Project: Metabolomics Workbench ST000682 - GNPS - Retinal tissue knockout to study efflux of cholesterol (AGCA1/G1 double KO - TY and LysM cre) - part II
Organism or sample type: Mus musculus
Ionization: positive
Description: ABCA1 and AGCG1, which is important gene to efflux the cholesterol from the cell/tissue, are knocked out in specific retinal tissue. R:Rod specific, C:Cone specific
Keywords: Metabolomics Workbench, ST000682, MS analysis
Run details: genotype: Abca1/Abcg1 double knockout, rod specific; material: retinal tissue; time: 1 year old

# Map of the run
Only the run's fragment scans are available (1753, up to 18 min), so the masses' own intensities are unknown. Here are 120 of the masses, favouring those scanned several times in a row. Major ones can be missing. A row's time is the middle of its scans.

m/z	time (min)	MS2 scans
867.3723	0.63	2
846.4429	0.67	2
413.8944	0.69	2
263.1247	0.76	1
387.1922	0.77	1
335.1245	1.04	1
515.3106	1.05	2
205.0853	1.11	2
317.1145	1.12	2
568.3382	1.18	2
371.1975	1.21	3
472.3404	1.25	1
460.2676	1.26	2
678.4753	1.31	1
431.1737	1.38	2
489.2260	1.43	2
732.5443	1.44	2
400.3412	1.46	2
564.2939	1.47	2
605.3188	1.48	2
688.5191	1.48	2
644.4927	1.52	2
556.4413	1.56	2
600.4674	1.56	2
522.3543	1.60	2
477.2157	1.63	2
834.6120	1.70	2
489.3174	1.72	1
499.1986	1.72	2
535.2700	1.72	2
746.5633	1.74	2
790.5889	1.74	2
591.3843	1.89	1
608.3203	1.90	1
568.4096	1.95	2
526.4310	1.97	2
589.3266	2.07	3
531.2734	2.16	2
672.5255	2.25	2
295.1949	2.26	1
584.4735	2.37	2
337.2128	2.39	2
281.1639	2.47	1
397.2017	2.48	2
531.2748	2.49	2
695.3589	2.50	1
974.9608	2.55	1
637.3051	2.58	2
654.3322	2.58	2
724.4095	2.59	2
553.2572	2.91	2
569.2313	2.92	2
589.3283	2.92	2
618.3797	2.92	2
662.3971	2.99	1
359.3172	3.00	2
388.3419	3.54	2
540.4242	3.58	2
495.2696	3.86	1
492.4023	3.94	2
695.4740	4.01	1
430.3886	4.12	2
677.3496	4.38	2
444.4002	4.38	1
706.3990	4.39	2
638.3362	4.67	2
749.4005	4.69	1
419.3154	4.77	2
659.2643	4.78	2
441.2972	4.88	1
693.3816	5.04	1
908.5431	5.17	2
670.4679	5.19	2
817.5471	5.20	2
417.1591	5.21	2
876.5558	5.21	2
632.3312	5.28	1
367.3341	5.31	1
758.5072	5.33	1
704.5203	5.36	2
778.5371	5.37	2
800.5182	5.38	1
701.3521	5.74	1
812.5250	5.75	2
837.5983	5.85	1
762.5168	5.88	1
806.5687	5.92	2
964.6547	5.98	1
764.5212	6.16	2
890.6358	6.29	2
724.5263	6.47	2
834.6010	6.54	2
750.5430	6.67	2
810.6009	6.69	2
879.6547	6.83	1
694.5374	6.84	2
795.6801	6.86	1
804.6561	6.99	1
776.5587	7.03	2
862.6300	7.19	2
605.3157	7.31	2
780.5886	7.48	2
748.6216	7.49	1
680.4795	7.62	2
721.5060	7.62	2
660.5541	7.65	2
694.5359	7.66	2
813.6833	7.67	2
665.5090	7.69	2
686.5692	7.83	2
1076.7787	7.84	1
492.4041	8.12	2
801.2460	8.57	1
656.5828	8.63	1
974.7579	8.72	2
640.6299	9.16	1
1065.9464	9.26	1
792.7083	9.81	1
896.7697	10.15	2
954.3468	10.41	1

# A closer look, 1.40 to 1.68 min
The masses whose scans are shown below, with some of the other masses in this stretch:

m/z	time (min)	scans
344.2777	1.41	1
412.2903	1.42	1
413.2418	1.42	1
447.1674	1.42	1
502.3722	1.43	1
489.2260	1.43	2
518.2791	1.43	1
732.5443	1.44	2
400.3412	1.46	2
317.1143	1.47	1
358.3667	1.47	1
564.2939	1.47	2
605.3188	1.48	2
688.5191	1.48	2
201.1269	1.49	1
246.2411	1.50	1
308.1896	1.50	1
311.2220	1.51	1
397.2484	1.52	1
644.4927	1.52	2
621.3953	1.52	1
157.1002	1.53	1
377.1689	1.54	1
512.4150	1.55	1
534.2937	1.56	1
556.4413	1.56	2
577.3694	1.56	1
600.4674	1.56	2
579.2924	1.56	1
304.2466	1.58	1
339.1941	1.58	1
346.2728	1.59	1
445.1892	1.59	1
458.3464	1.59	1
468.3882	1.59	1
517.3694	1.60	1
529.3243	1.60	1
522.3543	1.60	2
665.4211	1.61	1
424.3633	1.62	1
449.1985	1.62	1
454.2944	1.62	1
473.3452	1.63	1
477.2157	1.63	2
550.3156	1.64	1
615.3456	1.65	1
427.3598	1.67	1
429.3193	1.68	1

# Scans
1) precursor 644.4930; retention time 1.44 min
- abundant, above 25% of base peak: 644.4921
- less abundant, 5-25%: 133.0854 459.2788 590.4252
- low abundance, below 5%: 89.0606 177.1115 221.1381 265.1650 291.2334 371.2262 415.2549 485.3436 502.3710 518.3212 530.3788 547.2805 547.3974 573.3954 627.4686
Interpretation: Ion C32H70NO11+, likely [M+NH4]+ of C32H66O11; structure open. Confidence 0.85.
Peak assignments: 644.4921 = C32H70NO11+ (precursor) | 627.4686 = C32H67O11+ (NH3 lost) | 459.2788 = C20H43O11+ (C12H27N lost) | 415.2549 = C18H39O10+ | 371.2262 = C16H35O9+ | 291.2334 = C19H31O2+ | 221.1381 = C10H21O5+ | 177.1115 = C8H17O4+ | 133.0854 = C6H13O3+ | 89.0606 = C4H9O2+
Structure candidates for C32H66O11 [M+NH4]+, most likely first: CCCCCCCCCCCCOCCOCCOCCOCCOCCOCCOCCOCCOCCOCCO 0.35 | CCCCCCCCCCC(C)OCCOCCOCCOCCOCCOCCOCCOCCOCCOCCO (in silico) 0.03 | not listed 0.62

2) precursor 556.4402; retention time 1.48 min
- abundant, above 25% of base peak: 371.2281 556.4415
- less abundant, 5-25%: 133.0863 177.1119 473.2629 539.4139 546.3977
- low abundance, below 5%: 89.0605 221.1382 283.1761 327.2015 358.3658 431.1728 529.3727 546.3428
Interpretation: Tentatively Octaethylene glycol monododecyl ether, CCCCCCCCCCCCOCCOCCOCCOCCOCCOCCOCCOCCO or a related isomer (C28H58O9, [M+NH4]+). Confidence 0.68.
Peak assignments: 556.4415 = C28H62NO9+ (precursor) | 539.4139 = C28H59O9+ (NH3 lost) | 371.2281 = C16H35O9+ (C12H27N lost) | 358.3658 = C22H48NO2+ (C6H14O7 lost) | 327.2015 = C14H31O8+ | 283.1761 = C12H27O7+ | 221.1382 = C10H21O5+ | 177.1119 = C8H17O4+ | 133.0863 = C6H13O3+ | 89.0605 = C4H9O2+

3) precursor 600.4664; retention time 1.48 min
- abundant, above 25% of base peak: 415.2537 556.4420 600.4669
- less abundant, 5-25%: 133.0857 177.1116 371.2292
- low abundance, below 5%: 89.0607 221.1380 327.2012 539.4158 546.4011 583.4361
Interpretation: Ion formula C30H66NO10+; adduct and structure open. Confidence 1.00. Likely class: Organooxygen compounds.
Peak assignments: 600.4669 = C30H66NO10+ (precursor) | 539.4158 = C28H59O9+ (C2H7NO lost) | 415.2537 = C18H39O10+ (C12H27N lost) | 371.2292 = C16H35O9+ | 327.2012 = C14H31O8+ | 221.1380 = C10H21O5+ | 177.1116 = C8H17O4+ | 133.0857 = C6H13O3+

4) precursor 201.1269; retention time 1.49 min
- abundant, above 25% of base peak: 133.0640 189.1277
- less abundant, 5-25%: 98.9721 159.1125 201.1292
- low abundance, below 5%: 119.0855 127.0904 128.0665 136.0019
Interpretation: Ion formula probably C14H17O+. Confidence 0.74.
Peak assignments: 201.1292 = C14H17O+ (precursor) | 133.0640 = C9H9O+ (C5H8 lost)

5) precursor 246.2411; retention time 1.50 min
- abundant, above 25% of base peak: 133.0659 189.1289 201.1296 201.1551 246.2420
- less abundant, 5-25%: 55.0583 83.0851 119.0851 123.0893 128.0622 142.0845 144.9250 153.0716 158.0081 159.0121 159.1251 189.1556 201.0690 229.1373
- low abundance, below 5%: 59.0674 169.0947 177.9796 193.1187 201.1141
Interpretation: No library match. Formula: undetermined.

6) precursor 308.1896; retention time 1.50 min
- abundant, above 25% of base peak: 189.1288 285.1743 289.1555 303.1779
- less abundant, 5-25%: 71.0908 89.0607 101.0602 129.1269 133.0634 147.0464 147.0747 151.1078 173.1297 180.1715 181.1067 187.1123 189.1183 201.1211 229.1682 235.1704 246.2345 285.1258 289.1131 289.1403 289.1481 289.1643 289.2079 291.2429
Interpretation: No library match. Formula: undetermined. Fragments with one fitting formula: 151.1078 C5H15N2O3+, 101.0602 C5H9O2+.

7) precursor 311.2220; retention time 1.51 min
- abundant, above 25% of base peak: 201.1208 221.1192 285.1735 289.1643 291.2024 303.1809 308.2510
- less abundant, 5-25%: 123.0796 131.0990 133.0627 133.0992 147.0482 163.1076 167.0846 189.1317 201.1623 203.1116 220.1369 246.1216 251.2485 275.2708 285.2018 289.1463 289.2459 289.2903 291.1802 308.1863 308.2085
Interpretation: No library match. Formula: undetermined.

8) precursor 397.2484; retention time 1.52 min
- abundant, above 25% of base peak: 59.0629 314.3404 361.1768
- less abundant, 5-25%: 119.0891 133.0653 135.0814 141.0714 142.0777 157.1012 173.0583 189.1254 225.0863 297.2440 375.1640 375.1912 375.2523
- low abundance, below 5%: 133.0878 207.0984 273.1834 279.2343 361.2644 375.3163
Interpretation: Ion formula C24H33N2O3+; adduct and structure open. This scan alone may not settle the call. Some main peaks are unassigned, so the spectrum may be mixed.

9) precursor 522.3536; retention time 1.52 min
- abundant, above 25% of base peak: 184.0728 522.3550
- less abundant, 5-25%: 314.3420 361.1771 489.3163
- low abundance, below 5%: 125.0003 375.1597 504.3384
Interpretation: Ion formula C26H53NO7P+; adduct and structure open. Confidence 0.98.
Peak assignments: 522.3550 = C26H53NO7P+ (precursor) | 314.3420 = C20H44NO+ | 184.0728 = C5H15NO4P+

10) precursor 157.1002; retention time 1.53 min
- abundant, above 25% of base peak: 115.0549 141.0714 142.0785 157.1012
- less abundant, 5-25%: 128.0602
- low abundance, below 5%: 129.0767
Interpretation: Ion formula C12H13+; adduct and structure open. May be an in-source fragment. Confidence 0.97.
Peak assignments: 157.1012 = C12H13+ (precursor) | 142.0785 = C11H10+• | 115.0549 = C9H7+ (C3H6 lost)

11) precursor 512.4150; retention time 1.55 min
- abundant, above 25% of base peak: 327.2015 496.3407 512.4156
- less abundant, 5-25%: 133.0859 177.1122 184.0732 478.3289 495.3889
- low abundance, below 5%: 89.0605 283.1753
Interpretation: Ion C26H58NO8+, likely [M+NH4]+ of C26H54O8; structure open. Confidence 0.98.
Peak assignments: 512.4156 = C26H58NO8+ (precursor) | 495.3889 = C26H55O8+ (NH3 lost) | 327.2015 = C14H31O8+ (C12H27N lost) | 177.1122 = C8H17O4+ | 133.0859 = C6H13O3+ | 89.0605 = C4H9O2+
Structure candidates for C26H54O8 [M+NH4]+, most likely first: Dodecylheptaglycol, CCCCCCCCCCCCOCCOCCOCCOCCOCCOCCOCCO 0.24 | CCCCCCCCCCC(C)OCCOCCOCCOCCOCCOCCOCCO (in silico) 0.04 | CCCCCCCC(CCCC)OCCOCCOCCOCCOCCOCCOCCO 0.04 | not listed 0.68

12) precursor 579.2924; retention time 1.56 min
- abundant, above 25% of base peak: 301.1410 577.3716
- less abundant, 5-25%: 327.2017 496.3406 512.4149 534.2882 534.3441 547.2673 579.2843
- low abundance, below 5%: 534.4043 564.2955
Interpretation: Ion formula probably C32H44NaO8+. This scan alone may not settle the call. Some main peaks are unassigned, so the spectrum may be mixed.

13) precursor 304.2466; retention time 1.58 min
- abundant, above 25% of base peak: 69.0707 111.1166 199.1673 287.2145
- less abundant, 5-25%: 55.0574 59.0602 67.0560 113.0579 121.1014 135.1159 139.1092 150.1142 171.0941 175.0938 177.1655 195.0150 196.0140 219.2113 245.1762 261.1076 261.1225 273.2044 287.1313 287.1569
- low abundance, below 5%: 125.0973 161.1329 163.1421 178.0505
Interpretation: Ion formula probably C16H34NO4+. This scan alone may not settle the call. Confidence 0.82.
Peak assignments: 273.2044 = C15H29O4+ (CH5N lost) | 135.1159 = C10H15+ | 121.1014 = C9H13+ | 111.1166 = C8H15+ (C8H19NO4 lost) | 69.0707 = C5H9+

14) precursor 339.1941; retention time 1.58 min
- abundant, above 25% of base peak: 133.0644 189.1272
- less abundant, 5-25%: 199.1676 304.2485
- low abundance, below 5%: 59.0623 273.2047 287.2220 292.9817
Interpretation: Ion formula probably C22H27O3+. Confidence 0.73.
Peak assignments: 189.1272 = C13H17O+ (C9H10O2 lost) | 133.0644 = C9H9O+

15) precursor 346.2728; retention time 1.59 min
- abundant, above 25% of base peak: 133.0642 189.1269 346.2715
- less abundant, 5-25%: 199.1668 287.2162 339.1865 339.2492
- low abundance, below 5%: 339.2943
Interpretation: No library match. Ranked ion formulas (unconfirmed): C22H36NO2+, score 0.58. If right, neutral C22H35NO2, [M+H]+. Assuming C22H36NO2+: fragment formulas: 189.1269 C13H17O+, 133.0642 C9H9O+.

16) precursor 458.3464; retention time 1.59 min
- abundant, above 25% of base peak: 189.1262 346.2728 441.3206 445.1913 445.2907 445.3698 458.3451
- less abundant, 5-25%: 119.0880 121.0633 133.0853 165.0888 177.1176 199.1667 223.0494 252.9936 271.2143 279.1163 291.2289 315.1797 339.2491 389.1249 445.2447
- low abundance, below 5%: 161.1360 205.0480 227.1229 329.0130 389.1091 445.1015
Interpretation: Ion formula probably C25H48NO6+. This scan alone may not settle the call.

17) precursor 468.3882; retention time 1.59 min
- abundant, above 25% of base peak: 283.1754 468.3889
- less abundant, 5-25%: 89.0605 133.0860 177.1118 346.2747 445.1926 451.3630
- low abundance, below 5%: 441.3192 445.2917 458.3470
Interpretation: Ion C24H54NO7+, likely [M+NH4]+ of C24H50O7; structure open. Confidence 0.97. Likely class: Organooxygen compounds.
Peak assignments: 468.3889 = C24H54NO7+ (precursor) | 451.3630 = C24H51O7+ (NH3 lost) | 283.1754 = C12H27O7+ (C12H27N lost)
Structure candidates for C24H50O7 [M+NH4]+, most likely first: Hexaethylene glycol monododecyl ether, CCCCCCCCCCCCOCCOCCOCCOCCOCCOCCO 0.45 | CCCCCCCCCCC(C)OCCOCCOCCOCCOCCOCCO (in silico) 0.04 | CCCCCCCC(CCCC)OCCOCCOCCOCCOCCOCCO 0.03 | not listed 0.48

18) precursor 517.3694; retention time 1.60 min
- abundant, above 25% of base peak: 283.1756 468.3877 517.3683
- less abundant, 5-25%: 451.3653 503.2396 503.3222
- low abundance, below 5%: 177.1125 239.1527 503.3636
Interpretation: Comes out with scan 11, and the two masses fit one molecule, C26H54O8, as [M+NH4]+ there and [M+Na]+ here. That would make the ion C26H54NaO8+.

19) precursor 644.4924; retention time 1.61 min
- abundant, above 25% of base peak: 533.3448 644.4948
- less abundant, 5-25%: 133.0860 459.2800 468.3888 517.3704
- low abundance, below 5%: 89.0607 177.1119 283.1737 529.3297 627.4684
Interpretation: Ion formula C32H70NO11+; adduct and structure open.

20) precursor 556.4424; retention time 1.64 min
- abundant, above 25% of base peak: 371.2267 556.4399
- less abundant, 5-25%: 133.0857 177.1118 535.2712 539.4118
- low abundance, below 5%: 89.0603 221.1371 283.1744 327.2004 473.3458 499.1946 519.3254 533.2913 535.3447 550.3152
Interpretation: Ion formula probably C28H62NO9+. The call may need more than this one scan. Confidence 0.63.
Peak assignments: 556.4399 = C28H62NO9+ (precursor) | 371.2267 = C16H35O9+ (C12H27N lost) | 327.2004 = C14H31O8+ | 221.1371 = C10H21O5+ | 177.1118 = C8H17O4+ | 133.0857 = C6H13O3+ | 89.0603 = C4H9O2+
Structure candidates for C28H58O9 [M+NH4]+, most likely first: Octaethylene glycol monododecyl ether, CCCCCCCCCCCCOCCOCCOCCOCCOCCOCCOCCOCCO 0.39 | not listed 0.61

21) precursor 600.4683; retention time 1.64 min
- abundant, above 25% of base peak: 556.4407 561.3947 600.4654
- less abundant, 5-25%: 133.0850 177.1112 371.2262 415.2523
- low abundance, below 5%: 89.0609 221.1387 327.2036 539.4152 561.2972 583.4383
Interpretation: Ion formula C30H66NO10+; adduct and structure open.

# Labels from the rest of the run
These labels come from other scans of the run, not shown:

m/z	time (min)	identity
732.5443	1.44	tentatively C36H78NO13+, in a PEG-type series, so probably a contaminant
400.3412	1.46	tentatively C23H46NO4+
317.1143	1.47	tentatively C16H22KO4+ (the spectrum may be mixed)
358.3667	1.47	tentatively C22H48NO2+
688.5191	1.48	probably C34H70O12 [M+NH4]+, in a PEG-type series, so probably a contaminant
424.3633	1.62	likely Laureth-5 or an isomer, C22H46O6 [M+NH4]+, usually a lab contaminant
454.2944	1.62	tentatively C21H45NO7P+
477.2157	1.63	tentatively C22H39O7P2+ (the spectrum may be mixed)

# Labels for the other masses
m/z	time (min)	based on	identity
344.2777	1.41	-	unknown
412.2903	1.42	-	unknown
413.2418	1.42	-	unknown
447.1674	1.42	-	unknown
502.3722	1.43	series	likely an ethoxylated polymer, one of a series with steps of C2H4O
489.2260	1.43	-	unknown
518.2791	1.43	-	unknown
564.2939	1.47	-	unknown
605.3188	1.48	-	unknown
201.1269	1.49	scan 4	tentatively C14H17O+
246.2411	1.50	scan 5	unknown
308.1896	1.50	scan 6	unknown
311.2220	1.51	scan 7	unknown
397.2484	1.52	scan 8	probably C24H33N2O3+ (the spectrum may be mixed)
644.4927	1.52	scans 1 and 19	probably C32H66O11 [M+NH4]+, in a PEG-type series, so probably a contaminant
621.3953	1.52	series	likely an ethoxylated polymer, one of a series with steps of C2H4O
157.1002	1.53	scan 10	probably C12H13+
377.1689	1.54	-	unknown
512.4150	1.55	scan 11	probably C26H54O8 [M+NH4]+, in a PEG-type series, so probably a contaminant
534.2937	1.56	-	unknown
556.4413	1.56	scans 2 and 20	tentatively Octaethylene glycol monododecyl ether or an isomer, C28H58O9 [M+NH4]+, usually a lab contaminant
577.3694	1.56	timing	probably [M+K]+ of the molecule that gives 556.4413 (tentatively Octaethylene glycol monododecyl ether or an isomer), usually a lab contaminant
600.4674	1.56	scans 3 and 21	C30H66NO10+, in a PEG-type series, so probably a contaminant
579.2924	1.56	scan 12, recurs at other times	tentatively C32H44NaO8+ (the spectrum may be mixed) (perhaps background, or a peak's tail)
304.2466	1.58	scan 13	tentatively C16H34NO4+
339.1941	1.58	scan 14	tentatively C22H27O3+
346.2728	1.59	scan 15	unknown
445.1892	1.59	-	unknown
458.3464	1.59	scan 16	tentatively C25H48NO6+, in a PEG-type series, so probably a contaminant
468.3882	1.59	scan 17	probably C24H50O7 [M+NH4]+, in a PEG-type series, so probably a contaminant
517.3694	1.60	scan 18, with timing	probably [M+Na]+ of the molecule that gives 512.4150 (C26H54O8), in a PEG-type series, so probably a contaminant
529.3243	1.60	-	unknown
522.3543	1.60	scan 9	C26H53NO7P+
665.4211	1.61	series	likely an ethoxylated polymer, one of a series with steps of C2H4O
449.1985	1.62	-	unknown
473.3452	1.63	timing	probably [M+Na]+ of the molecule that gives 468.3882 (C24H50O7), in a PEG-type series, so probably a contaminant
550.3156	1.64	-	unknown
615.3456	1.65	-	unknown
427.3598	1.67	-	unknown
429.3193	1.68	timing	probably [M+Na]+ of the molecule that gives 424.3633 (likely Laureth-5 or an isomer), usually a lab contaminant

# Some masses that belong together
- At 1.55 min, 2 masses probably come from one molecule, C26H54O8, in a PEG-type series, so probably a contaminant: 512.4150 [M+NH4]+ and 517.3694 [M+Na]+.
- At 1.56 min, 2 masses probably come from one molecule, tentatively Octaethylene glycol monododecyl ether or an isomer (C28H58O9), usually a lab contaminant: 556.4413 [M+NH4]+ and 577.3694 [M+K]+.
- At 1.59 min, 2 masses probably come from one molecule, C24H50O7, in a PEG-type series, so probably a contaminant: 468.3882 [M+NH4]+ and 473.3452 [M+Na]+.
- At 1.62 min, 2 masses probably come from one molecule, likely Laureth-5 or an isomer (C22H46O6), usually a lab contaminant: 424.3633 [M+NH4]+ and 429.3193 [M+Na]+.